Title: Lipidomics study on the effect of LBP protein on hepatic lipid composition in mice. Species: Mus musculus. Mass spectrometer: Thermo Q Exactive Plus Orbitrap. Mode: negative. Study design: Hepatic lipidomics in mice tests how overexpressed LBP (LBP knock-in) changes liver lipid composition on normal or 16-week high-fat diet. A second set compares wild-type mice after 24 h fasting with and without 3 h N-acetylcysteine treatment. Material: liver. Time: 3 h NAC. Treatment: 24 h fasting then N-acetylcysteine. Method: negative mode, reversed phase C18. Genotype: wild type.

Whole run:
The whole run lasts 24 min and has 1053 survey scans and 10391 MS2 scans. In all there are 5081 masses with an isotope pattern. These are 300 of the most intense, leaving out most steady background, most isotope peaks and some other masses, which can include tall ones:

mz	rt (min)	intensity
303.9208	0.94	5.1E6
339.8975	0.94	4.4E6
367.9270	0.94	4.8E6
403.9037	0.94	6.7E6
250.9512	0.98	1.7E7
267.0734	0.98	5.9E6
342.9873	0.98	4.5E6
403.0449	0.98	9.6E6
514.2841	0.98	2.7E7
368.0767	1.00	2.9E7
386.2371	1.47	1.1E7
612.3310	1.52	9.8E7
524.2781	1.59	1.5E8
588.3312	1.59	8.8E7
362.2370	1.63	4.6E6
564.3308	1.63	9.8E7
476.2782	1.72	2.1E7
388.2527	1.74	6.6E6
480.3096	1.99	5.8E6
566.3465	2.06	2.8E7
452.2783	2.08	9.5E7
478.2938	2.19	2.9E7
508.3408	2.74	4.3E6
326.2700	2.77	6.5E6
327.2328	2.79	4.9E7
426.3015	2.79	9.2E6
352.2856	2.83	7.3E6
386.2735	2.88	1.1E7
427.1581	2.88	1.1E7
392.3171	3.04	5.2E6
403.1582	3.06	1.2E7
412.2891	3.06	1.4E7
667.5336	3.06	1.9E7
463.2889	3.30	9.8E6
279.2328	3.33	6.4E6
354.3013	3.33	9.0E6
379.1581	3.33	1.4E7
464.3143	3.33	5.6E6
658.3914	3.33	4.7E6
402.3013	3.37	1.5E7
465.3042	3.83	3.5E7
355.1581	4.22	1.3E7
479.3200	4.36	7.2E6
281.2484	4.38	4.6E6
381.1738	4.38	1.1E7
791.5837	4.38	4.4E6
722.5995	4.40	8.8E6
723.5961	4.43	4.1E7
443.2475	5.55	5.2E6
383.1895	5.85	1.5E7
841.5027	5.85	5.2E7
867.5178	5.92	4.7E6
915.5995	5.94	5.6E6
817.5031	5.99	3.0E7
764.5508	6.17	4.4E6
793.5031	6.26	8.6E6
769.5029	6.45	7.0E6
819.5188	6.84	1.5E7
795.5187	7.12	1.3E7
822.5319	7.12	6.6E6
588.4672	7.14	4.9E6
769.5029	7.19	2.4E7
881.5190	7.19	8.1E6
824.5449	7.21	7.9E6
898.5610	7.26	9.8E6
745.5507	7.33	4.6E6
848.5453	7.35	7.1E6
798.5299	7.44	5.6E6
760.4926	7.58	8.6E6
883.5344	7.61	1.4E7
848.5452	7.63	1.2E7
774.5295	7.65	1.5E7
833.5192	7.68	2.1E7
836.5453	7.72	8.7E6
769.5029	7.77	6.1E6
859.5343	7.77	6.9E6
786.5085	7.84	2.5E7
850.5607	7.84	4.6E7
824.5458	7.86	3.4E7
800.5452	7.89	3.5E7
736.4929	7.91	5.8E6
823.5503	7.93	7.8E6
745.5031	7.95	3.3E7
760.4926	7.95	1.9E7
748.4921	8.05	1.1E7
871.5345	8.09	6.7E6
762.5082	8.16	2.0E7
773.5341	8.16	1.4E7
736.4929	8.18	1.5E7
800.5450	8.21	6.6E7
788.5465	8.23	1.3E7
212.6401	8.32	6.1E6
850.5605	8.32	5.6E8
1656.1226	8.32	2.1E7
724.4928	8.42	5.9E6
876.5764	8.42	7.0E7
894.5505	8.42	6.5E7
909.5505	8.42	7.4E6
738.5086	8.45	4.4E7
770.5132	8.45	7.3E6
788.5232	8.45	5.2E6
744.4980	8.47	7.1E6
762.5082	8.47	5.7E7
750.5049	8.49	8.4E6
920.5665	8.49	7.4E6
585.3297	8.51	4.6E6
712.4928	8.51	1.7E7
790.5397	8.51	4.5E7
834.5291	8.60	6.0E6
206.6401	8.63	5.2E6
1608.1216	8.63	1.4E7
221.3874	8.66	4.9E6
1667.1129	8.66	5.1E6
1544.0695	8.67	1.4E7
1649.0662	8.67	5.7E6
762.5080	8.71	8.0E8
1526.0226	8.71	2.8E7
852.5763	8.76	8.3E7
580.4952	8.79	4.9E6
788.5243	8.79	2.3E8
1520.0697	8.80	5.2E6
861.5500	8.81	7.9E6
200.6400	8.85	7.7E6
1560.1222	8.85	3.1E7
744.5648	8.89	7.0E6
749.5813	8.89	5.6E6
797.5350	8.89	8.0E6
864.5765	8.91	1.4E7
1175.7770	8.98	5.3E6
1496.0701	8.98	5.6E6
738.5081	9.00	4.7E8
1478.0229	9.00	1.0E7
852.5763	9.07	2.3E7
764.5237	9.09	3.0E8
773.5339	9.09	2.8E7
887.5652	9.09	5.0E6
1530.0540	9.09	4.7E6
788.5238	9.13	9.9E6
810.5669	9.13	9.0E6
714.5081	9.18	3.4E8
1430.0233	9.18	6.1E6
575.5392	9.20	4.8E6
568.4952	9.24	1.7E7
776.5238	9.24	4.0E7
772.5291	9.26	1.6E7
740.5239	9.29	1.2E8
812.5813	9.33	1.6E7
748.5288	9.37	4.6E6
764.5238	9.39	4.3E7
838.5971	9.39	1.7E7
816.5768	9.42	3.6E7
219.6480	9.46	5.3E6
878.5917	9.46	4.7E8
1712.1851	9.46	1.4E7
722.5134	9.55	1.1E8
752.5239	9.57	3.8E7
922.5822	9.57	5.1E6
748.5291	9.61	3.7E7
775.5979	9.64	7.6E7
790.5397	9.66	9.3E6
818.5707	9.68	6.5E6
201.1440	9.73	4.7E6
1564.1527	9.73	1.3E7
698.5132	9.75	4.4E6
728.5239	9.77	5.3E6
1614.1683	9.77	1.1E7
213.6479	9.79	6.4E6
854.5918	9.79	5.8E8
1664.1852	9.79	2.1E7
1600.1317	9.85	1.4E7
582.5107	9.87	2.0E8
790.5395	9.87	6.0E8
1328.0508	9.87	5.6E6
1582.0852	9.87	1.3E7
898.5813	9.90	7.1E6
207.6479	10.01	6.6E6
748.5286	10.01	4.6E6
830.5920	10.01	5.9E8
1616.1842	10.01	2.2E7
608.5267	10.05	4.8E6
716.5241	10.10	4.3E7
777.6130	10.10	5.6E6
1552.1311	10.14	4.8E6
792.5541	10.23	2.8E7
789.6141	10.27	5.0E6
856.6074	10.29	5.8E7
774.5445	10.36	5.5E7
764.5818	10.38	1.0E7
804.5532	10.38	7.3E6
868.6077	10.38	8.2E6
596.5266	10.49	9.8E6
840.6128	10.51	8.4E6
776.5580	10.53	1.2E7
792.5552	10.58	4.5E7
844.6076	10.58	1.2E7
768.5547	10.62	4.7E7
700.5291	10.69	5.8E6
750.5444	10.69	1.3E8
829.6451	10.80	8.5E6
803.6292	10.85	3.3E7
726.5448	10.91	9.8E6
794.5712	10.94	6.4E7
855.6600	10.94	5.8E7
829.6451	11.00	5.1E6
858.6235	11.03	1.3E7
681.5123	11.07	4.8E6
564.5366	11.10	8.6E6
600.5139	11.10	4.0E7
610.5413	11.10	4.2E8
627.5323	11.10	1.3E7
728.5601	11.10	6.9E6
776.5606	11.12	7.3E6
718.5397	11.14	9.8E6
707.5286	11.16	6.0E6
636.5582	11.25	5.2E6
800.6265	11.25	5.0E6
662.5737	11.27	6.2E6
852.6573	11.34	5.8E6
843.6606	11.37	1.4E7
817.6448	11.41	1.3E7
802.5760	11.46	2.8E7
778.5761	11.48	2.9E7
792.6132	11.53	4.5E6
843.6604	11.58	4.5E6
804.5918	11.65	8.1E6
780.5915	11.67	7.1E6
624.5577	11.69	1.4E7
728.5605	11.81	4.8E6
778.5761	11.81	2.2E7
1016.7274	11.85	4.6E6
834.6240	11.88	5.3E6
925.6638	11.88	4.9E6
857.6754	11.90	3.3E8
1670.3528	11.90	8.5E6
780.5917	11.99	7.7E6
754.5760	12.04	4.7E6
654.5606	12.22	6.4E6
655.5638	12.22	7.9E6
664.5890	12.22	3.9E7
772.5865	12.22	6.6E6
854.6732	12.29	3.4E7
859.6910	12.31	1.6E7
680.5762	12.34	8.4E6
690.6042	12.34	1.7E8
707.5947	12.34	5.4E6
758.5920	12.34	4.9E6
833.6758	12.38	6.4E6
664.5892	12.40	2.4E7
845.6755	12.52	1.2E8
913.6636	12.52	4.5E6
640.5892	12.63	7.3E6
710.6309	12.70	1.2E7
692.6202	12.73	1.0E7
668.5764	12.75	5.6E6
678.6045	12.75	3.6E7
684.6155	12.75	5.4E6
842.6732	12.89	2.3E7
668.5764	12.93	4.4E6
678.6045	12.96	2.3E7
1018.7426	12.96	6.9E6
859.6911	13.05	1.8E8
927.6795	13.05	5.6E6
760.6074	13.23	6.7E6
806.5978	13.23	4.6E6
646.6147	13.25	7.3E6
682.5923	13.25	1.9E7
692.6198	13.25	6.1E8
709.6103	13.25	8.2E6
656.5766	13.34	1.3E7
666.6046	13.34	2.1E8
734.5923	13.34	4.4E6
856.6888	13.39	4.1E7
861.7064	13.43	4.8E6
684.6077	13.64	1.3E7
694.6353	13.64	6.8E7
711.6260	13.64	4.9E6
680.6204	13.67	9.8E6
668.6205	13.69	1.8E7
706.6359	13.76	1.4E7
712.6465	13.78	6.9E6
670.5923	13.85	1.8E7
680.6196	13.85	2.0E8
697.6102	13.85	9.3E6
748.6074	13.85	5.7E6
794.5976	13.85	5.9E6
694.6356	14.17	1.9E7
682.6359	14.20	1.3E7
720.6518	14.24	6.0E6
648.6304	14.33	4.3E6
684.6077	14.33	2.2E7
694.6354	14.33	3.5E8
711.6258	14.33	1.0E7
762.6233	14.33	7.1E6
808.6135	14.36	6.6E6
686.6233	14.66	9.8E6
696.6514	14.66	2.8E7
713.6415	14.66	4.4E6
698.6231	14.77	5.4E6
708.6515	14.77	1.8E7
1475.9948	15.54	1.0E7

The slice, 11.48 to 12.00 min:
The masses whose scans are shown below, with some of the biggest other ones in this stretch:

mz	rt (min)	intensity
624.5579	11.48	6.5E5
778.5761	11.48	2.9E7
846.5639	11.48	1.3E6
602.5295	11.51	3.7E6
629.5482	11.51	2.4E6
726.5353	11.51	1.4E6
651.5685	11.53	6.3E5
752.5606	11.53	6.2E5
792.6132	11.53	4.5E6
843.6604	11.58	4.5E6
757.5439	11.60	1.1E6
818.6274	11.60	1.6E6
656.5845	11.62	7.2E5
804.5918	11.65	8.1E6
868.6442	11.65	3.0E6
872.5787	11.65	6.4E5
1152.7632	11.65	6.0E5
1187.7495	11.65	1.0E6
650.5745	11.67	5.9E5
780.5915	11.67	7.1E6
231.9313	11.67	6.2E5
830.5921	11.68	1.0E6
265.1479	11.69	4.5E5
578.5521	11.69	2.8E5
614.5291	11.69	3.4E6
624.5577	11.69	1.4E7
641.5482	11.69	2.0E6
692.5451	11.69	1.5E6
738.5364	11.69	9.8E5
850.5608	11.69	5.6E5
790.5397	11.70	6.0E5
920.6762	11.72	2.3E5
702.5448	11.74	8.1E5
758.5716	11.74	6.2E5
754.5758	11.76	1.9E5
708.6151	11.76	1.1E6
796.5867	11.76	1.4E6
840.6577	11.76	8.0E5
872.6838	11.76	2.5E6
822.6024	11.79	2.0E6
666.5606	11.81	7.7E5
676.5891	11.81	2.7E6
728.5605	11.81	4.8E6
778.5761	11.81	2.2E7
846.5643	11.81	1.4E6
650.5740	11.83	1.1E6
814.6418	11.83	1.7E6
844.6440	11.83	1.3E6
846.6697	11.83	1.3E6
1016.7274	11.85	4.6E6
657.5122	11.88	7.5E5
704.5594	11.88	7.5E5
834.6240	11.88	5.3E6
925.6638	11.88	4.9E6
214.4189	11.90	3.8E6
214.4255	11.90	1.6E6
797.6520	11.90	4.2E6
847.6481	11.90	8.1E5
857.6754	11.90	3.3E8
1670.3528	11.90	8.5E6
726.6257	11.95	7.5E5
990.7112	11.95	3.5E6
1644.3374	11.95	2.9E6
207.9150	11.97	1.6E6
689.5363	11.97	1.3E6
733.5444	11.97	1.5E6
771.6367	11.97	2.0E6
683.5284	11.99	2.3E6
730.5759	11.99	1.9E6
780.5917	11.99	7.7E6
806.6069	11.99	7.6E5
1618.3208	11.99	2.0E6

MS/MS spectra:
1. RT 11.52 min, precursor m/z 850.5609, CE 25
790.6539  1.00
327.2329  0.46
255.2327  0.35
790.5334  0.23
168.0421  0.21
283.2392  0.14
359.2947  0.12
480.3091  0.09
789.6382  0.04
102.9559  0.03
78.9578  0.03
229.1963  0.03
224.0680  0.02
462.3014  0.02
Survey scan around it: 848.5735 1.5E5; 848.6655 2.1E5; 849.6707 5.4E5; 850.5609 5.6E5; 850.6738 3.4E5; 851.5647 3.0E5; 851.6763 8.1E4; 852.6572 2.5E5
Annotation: Composition C47H81NO10P-; not identified further.

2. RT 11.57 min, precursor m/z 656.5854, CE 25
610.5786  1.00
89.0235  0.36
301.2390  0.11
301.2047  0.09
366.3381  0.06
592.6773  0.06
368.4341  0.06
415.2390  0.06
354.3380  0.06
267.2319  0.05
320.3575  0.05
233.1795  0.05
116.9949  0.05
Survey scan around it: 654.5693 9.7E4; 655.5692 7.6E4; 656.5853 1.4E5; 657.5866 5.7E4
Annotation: Composition C39H78NO6-; not identified further. A better scan would help confirm this. (p = 0.96).
Peak formulas, by exact mass:
  610.5786 C38H76NO4-
  366.3381 C23H44NO2-
  354.3380 C22H44NO2-
  301.2390 C17H33O4-
  267.2319 C17H31O2-
  89.0235 C3H5O3-

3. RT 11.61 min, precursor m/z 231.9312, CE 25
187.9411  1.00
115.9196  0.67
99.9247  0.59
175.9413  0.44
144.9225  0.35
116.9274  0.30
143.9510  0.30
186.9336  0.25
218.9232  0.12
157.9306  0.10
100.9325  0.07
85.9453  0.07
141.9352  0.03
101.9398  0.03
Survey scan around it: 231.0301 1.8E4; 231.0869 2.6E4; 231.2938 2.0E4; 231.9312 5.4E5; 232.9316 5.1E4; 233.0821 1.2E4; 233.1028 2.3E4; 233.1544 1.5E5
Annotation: Likely inorganic or metal-containing ion. (p = 0.80)

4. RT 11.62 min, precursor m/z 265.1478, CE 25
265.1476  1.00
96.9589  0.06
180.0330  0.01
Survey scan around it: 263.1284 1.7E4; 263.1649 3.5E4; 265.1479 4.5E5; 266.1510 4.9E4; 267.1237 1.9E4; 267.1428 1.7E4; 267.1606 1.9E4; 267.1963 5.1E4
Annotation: Ion formula probably C12H25O4S-. A better scan would help confirm this.

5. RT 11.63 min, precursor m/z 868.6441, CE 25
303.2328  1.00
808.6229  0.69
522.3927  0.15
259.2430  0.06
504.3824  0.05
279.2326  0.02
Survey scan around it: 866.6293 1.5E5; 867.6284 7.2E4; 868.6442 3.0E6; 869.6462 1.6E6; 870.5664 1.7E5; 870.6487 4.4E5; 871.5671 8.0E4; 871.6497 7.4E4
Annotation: Probably PC O-40:4, C48H90NO7P, as [M+HCOO]-. (p = 0.72).
Peak formulas, by exact mass:
  808.6229 C47H87NO7P-
  522.3927 C27H57NO6P-
  504.3824 C27H55NO5P-
  303.2328 C20H31O2-
  259.2430 C19H31-

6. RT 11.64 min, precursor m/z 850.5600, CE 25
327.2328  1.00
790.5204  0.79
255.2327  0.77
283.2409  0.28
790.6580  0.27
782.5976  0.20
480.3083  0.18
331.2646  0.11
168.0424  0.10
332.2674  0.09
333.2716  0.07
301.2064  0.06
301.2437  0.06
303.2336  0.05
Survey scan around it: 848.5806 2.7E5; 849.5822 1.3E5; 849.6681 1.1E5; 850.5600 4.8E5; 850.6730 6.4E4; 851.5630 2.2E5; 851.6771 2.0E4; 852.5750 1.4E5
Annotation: Probably PC 38:6, C46H80NO8P, as [M+HCOO]-. A better scan would help confirm this. (p = 0.87).
Peak formulas, by exact mass:
  480.3083 C23H47NO7P-
  331.2646 C22H35O2-
  327.2328 C22H31O2-
  303.2336 C20H31O2-
  255.2327 C16H31O2-
  168.0424 C4H11NO4P-

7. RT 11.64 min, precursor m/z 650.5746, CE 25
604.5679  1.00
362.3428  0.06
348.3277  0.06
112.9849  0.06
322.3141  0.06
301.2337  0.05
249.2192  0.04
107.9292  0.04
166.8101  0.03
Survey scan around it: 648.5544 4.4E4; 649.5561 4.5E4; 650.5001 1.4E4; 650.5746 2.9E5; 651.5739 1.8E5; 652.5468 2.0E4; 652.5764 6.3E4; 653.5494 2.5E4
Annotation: Composition C40H76NO5-; not identified further. (p = 0.99). Likely class: Sphingolipids.
Peak formulas, by exact mass:
  604.5679 C39H74NO3-
  362.3428 C24H44NO-
  348.3277 C23H42NO-

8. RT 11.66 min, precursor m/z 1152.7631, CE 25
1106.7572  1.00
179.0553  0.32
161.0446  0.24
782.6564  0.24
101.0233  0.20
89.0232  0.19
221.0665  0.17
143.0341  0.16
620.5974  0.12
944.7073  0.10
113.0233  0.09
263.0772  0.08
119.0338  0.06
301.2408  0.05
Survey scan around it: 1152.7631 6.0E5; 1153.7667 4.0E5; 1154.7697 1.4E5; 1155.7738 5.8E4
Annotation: Composition C59H110NO20-; not identified further. (p = 0.98). Likely class: Sphingolipids.
Peak formulas, by exact mass:
  1106.7572 C58H108NO18-
  263.0772 C10H15O8-
  221.0665 C8H13O7-
  179.0553 C6H11O6-
  161.0446 C6H9O5-
  143.0341 C6H7O4-

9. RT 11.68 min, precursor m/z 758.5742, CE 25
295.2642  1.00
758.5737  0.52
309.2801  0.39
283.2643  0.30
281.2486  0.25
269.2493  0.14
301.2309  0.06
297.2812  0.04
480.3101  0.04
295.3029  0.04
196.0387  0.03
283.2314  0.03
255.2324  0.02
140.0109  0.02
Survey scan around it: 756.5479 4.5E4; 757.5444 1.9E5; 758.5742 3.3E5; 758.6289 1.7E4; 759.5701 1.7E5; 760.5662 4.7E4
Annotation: Composition C42H81NO8P-; not identified further. (p = 0.99). Likely class: Glycerophospholipids.
Peak formulas, by exact mass:
  758.5737 precursor
  480.3101 C23H47NO7P-
  309.2801 C20H37O2-
  295.2642 C19H35O2-
  283.2643 C18H35O2-
  281.2486 C18H33O2-
  269.2493 C17H33O2-

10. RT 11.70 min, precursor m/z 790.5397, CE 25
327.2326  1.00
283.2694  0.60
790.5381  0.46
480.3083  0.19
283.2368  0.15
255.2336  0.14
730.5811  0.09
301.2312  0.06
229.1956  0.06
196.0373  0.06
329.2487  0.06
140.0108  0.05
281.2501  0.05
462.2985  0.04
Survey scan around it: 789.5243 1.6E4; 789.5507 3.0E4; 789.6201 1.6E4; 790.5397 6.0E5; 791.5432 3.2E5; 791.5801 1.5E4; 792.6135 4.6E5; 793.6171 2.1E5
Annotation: C45H77NO8P-; most likely C45H78NO8P as [M-H]-. No structure assigned. (p = 0.98). Likely class: Glycerophospholipids.
Peak formulas, by exact mass:
  790.5381 precursor
  480.3083 C23H47NO7P-
  329.2487 C22H33O2-
  327.2326 C22H31O2-
  255.2336 C16H31O2-
  229.1956 C17H25-
  196.0373 C5H11NO5P-
  140.0108 C2H7NO4P-

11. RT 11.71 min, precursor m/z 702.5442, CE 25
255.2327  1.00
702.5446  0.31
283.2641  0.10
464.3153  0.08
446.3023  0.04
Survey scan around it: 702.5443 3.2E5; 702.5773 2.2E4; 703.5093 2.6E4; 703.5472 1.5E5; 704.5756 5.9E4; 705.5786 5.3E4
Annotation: Composition C39H77NO7P-; not identified further. (p = 0.99). Likely class: Glycerophospholipids.
Peak formulas, by exact mass:
  702.5446 precursor
  464.3153 C23H47NO6P-
  283.2641 C18H35O2-
  255.2327 C16H31O2-

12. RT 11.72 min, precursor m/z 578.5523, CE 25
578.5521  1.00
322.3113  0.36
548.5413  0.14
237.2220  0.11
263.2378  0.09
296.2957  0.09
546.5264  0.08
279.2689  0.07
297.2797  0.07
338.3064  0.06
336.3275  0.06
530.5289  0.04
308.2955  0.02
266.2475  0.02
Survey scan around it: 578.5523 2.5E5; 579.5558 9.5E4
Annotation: Composition C37H72NO3-; not identified further. (p = 1.00). Likely class: Sphingolipids.
Peak formulas, by exact mass:
  578.5521 precursor
  548.5413 C36H70NO2-
  546.5264 C36H68NO2-
  530.5289 C36H68NO-
  338.3064 C21H40NO2-
  336.3275 C22H42NO-
  322.3113 C21H40NO-
  308.2955 C20H38NO-
  297.2797 C19H37O2-
  296.2957 C19H38NO-
  279.2689 C19H35O-
  263.2378 C18H31O-
  237.2220 C16H29O-

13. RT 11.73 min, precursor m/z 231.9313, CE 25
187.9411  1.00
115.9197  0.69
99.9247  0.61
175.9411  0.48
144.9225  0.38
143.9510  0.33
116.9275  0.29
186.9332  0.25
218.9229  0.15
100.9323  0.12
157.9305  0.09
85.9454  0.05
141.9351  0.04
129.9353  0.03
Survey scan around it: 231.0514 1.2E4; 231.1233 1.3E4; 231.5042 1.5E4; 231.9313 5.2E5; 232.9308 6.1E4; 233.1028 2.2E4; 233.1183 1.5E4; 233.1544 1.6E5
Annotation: Likely inorganic or metal-containing ion. (p = 0.80)

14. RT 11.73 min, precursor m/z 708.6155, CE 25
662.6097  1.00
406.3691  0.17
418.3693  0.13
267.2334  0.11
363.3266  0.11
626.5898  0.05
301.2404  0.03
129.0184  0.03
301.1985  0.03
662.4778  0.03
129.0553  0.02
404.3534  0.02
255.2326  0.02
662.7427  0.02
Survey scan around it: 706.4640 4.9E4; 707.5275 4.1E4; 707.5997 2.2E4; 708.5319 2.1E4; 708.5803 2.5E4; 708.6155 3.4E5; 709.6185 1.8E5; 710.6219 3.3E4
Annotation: Composition C43H82NO6-; not identified further. (p = 0.99). Likely class: Sphingolipids.
Peak formulas, by exact mass:
  662.6097 C42H80NO4-
  418.3693 C27H48NO2-
  406.3691 C26H48NO2-
  363.3266 C24H43O2-
  267.2334 C17H31O2-

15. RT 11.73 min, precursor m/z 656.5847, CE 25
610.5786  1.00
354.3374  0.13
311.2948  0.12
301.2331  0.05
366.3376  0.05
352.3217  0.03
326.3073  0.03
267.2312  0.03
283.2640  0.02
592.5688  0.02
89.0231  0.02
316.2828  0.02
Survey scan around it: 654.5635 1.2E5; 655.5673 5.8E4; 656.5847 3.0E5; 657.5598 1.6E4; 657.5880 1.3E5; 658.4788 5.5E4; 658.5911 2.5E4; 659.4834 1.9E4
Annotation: Composition C39H78NO6-; not identified further. (p = 1.00). Likely class: Sphingolipids.
Peak formulas, by exact mass:
  610.5786 C38H76NO4-
  366.3376 C23H44NO2-
  354.3374 C22H44NO2-
  311.2948 C20H39O2-

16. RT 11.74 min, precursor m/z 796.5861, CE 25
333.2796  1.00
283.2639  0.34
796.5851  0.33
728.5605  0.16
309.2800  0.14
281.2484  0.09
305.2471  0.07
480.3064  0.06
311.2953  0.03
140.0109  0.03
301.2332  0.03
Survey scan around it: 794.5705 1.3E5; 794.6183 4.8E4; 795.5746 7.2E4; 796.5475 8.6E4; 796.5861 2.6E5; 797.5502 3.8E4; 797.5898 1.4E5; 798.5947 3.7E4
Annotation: The fragments point to phosphatidylethanolamine: PE 18:0_22:3, C45H84NO8P, [M-H]-. Chain lengths come from the fragments; sn-positions and double-bond positions are open.
Peak formulas, by exact mass:
  796.5851 precursor
  728.5605 C41H79NO7P-
  333.2796 C22H37O2-
  309.2800 C20H37O2-
  283.2639 C18H35O2-
  281.2484 C18H33O2-

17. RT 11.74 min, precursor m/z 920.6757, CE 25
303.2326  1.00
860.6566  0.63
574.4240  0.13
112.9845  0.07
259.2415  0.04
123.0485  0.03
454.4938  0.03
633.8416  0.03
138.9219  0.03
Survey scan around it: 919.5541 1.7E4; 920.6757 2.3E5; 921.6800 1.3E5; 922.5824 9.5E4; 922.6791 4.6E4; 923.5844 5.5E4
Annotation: C53H95NO9P-; most likely C52H94NO7P as [M+HCOO]-. No structure assigned. (p = 0.98). Likely class: Glycerophospholipids.
Peak formulas, by exact mass:
  574.4240 C31H61NO6P-
  303.2326 C20H31O2-

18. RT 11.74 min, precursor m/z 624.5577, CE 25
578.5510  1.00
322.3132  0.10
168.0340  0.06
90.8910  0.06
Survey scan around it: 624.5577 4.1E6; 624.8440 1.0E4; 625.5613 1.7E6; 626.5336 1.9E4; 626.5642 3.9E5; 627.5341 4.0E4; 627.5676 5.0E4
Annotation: Comes out with scan 12, and together they fit one molecule, C37H73NO3, as [M-H]- there and [M+HCOO]- here. So this ion is probably C38H74NO5-.
Peak formulas, by exact mass:
  578.5510 C37H72NO3-

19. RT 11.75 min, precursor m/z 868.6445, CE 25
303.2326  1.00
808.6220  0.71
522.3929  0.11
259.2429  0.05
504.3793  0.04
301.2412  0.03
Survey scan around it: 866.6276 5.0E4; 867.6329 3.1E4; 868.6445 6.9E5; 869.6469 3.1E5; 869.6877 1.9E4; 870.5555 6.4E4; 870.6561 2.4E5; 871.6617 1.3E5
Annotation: Probably PC O-40:4, C48H90NO7P, as [M+HCOO]-. (p = 0.72).
Peak formulas, by exact mass:
  808.6220 C47H87NO7P-
  522.3929 C27H57NO6P-
  303.2326 C20H31O2-
  259.2429 C19H31-

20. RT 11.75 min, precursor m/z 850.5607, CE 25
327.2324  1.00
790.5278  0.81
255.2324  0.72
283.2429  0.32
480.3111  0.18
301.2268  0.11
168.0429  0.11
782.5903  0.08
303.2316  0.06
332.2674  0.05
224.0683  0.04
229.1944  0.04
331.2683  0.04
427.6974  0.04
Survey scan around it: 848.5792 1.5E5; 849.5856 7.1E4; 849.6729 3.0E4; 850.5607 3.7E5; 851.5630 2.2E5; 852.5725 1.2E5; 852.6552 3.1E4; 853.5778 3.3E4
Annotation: [M+HCOO]- of PC 38:6, C46H80NO8P. (p = 0.97).
Peak formulas, by exact mass:
  480.3111 C30H42NO4-
  327.2324 C22H31O2-
  283.2429 C21H31-
  255.2324 C16H31O2-
  224.0683 C7H15NO5P-
  168.0429 C4H11NO4P-

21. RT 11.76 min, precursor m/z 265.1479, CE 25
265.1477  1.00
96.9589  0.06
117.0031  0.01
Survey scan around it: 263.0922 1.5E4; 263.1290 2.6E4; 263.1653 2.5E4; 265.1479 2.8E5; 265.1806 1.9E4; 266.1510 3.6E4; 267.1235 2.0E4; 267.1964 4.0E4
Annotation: Likely inorganic or metal-containing ion. A better scan would help confirm this. (p = 0.78)

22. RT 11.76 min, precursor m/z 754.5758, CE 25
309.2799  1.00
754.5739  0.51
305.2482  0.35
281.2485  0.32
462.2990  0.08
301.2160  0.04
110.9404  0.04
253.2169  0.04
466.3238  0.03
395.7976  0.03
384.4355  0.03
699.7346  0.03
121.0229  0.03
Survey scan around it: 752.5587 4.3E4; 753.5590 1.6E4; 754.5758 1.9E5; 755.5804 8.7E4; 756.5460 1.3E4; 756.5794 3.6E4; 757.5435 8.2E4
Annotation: C43H81NO7P-; most likely C43H82NO7P as [M-H]-. No structure assigned. (p = 0.97). Likely class: Glycerophospholipids.
Peak formulas, by exact mass:
  754.5739 precursor
  462.2990 C23H45NO6P-
  309.2799 C20H37O2-
  305.2482 C20H33O2-
  281.2485 C18H33O2-

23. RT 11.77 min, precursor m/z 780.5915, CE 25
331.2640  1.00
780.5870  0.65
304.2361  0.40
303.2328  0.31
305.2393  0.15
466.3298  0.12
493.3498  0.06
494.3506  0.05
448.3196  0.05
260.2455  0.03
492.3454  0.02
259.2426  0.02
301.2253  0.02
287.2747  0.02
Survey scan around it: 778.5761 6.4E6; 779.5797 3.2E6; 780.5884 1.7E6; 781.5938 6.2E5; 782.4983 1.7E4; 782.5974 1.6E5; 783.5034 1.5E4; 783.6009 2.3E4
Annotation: C45H83NO7P-; most likely C45H84NO7P as [M-H]-. No structure assigned. (p = 0.97).
Peak formulas, by exact mass:
  780.5870 precursor
  466.3298 C23H49NO6P-
  448.3196 C23H47NO5P-
  331.2640 C22H35O2-
  303.2328 C20H31O2-

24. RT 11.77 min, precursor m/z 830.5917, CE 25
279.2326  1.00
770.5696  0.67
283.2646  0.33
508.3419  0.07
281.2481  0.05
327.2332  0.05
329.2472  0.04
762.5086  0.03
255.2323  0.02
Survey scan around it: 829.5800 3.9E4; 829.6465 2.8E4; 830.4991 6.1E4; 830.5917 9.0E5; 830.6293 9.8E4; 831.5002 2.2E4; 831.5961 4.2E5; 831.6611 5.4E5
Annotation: The fragments point to phosphatidylcholine: PC 18:0_18:2, C44H84NO8P, [M+HCOO]-.
Peak formulas, by exact mass:
  770.5696 C43H81NO8P-
  327.2332 C22H31O2-
  283.2646 C18H35O2-
  281.2481 C18H33O2-
  279.2326 C18H31O2-

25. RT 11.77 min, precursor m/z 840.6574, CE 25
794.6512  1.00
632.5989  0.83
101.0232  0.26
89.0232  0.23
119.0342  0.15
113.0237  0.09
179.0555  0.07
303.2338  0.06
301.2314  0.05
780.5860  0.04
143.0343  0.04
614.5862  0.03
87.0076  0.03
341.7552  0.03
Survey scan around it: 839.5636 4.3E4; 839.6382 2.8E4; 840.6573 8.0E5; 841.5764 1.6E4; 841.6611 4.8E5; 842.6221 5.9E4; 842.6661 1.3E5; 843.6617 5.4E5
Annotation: Composition C48H90NO10-; not identified further. (p = 1.00).
Peak formulas, by exact mass:
  794.6512 C47H88NO8-
  632.5989 C41H78NO3-
  179.0555 C6H11O6-
  119.0342 C4H7O4-
  113.0237 C5H5O3-

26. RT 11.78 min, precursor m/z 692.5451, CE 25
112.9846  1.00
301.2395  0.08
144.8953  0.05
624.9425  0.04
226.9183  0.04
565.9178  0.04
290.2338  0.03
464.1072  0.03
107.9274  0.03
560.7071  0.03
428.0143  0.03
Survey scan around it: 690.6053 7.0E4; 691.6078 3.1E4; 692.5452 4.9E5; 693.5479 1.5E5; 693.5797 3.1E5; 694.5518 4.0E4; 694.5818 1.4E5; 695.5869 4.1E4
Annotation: Appears at about the same time as scan 12, and the two masses fit one molecule, C37H73NO3, as [M-H]- there and [M+CF3COO]- here. Without that clue: Composition C39H75NNaO7-; not identified further. This ion alone may not settle the call. (p = 0.97).
Peak formulas, by exact mass:
  112.9846 C2H2NaO4-

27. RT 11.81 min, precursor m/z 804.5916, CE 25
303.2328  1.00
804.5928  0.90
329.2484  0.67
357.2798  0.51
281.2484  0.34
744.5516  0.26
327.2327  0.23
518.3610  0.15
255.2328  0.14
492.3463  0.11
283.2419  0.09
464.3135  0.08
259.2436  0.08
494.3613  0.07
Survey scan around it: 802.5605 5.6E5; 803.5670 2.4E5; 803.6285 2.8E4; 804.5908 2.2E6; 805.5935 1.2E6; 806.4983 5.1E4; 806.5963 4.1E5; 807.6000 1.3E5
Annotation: C47H83NO7P-; most likely C47H84NO7P as [M-H]-. No structure assigned. (p = 0.74). Likely class: Glycerophospholipids.
Peak formulas, by exact mass:
  804.5928 precursor
  518.3610 C27H53NO6P-
  494.3613 C25H53NO6P-
  492.3463 C25H51NO6P-
  464.3135 C23H47NO6P-
  357.2798 C24H37O2-
  329.2484 C22H33O2-
  327.2327 C22H31O2-
  303.2328 C20H31O2-
  283.2419 C21H31-
  281.2484 C18H33O2-
  259.2436 C19H31-
  255.2328 C16H31O2-

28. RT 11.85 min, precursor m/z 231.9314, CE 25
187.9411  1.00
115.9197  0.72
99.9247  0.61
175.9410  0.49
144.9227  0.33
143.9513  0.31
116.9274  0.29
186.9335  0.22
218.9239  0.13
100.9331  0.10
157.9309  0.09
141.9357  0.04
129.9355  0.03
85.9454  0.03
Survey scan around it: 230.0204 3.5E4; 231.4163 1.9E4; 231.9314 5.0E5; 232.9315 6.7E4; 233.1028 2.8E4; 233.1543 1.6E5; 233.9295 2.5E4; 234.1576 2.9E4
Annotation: Likely inorganic or metal-containing ion. (p = 0.80)

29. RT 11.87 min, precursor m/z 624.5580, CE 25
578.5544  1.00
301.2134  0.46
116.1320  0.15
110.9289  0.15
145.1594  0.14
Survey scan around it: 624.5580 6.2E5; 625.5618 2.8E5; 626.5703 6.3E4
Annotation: Comes out with scan 12, and together they fit one molecule, C37H73NO3, as [M-H]- there and [M+HCOO]- here. The ion is then C38H74NO5-.

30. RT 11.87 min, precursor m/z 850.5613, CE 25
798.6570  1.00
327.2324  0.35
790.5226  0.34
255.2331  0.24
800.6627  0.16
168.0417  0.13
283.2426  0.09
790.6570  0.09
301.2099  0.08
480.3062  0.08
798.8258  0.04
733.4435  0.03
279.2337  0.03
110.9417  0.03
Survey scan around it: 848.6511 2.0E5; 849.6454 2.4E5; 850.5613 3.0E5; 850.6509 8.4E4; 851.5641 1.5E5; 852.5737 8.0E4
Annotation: Ion formula probably C47H81NO10P-. Much of the strong signal is not assigned to this ion.

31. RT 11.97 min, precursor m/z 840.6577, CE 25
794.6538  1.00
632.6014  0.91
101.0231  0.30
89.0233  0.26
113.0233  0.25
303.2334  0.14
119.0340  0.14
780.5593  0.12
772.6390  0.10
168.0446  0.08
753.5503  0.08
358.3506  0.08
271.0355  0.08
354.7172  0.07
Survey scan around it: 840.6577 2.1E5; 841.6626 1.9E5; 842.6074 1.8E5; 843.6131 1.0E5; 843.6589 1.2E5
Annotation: Composition C48H90NO10-; not identified further.

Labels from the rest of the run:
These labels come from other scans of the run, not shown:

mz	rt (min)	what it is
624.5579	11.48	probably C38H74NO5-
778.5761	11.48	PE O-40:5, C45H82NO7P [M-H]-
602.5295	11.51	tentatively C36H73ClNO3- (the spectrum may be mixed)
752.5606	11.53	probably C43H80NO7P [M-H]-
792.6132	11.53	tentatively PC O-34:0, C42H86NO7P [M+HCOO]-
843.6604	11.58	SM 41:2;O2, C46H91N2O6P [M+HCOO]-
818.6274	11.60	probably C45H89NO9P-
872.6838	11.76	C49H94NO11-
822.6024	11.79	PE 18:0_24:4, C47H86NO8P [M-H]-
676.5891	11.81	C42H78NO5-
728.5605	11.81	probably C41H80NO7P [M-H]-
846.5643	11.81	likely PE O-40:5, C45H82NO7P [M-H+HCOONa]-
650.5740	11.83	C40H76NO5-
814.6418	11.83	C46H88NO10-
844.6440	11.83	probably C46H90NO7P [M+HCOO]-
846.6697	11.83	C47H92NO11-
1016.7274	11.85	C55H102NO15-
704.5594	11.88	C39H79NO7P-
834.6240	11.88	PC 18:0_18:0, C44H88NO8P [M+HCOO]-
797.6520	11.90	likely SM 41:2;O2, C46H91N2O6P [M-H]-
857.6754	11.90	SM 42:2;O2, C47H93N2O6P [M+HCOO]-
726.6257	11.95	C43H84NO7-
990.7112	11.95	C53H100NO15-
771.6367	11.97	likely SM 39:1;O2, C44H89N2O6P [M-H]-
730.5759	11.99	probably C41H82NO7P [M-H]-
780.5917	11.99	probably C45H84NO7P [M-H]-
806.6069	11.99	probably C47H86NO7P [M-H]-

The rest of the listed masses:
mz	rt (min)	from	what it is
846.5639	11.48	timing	probably [M-H+HCOONa]- of the molecule that gives 778.5761 (PE O-40:5)
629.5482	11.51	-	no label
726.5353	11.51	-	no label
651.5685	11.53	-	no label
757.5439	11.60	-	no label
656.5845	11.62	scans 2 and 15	probably C39H78NO6-
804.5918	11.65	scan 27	probably C47H84NO7P [M-H]-
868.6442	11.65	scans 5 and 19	likely PC O-40:4, C48H90NO7P [M+HCOO]-
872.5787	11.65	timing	probably [M-H+HCOONa]- of the molecule that gives 804.5918 (C47H84NO7P)
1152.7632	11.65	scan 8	C59H110NO20-
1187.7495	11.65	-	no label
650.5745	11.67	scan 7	C40H76NO5-
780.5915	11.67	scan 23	probably C45H84NO7P [M-H]-
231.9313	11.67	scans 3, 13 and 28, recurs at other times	probably an inorganic or metal-containing ion (perhaps background, or a peak's tail)
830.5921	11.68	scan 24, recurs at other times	PC 18:0_18:2, C44H84NO8P [M+HCOO]- (perhaps background, or a peak's tail)
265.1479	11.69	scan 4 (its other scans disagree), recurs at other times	tentatively C12H25O4S- (perhaps background, or a peak's tail)
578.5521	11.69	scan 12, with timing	probably [M-H]- of the molecule that gives 624.5577 (C37H73NO3)
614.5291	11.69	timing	probably [M+Cl]- of the molecule that gives 624.5577 (C37H73NO3)
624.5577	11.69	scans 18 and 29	C38H74NO5-, which with 578.5521, 614.5291, 641.5482 and 692.5451 fits [M+HCOO]- of C37H73NO3
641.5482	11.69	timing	probably [M+NO3]- of the molecule that gives 624.5577 (C37H73NO3)
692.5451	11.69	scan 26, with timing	probably [M+HCOO+HCOONa]- of the molecule that gives 624.5577 (C37H73NO3)
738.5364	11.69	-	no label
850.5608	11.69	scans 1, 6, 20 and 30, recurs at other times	likely PC 38:6, C46H80NO8P [M+HCOO]- (perhaps background, or a peak's tail)
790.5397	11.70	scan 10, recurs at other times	probably C45H78NO8P [M-H]- (perhaps background, or a peak's tail)
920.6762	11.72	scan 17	probably C52H94NO7P [M+HCOO]-
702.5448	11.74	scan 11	C39H77NO7P-
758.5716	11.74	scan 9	C42H81NO8P-
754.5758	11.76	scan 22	probably C43H82NO7P [M-H]-
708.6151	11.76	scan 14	C43H82NO6-
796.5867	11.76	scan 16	PE 18:0_22:3, C45H84NO8P [M-H]-
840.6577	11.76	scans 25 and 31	C48H90NO10-
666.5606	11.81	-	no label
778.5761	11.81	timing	probably [M-H]- of the molecule that gives 846.5643 (likely PE O-40:5)
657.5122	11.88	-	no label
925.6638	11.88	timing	probably [M+HCOO+HCOONa]- of the molecule that gives 857.6754 (SM 42:2;O2)
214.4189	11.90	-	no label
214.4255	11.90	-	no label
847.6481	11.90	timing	probably [M+Cl]- of the molecule that gives 857.6754 (SM 42:2;O2)
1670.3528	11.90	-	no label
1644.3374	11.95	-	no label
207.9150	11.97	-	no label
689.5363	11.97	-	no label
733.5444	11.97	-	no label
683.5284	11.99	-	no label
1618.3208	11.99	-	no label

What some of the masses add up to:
- At 11.48 min, 2 masses probably come from one molecule, PE O-40:5 (C45H82NO7P): 778.5761 [M-H]- and 846.5639 [M-H+HCOONa]-.
- At 11.65 min, 2 masses probably come from one molecule, C47H84NO7P: 804.5918 [M-H]- and 872.5787 [M-H+HCOONa]-.
- At 11.69 min, 5 masses probably come from one molecule, C37H73NO3: 624.5577 [M+HCOO]-, 578.5521 [M-H]-, 614.5291 [M+Cl]-, 641.5482 [M+NO3]- and 692.5451 [M+HCOO+HCOONa]-.
- At 11.81 min, 2 masses probably come from one molecule, likely PE O-40:5 (C45H82NO7P): 846.5643 [M-H+HCOONa]- and 778.5761 [M-H]-.
- At 11.90 min, 3 masses probably come from one molecule, SM 42:2;O2 (C47H93N2O6P): 857.6754 [M+HCOO]-, 847.6481 [M+Cl]- and 925.6638 [M+HCOO+HCOONa]-.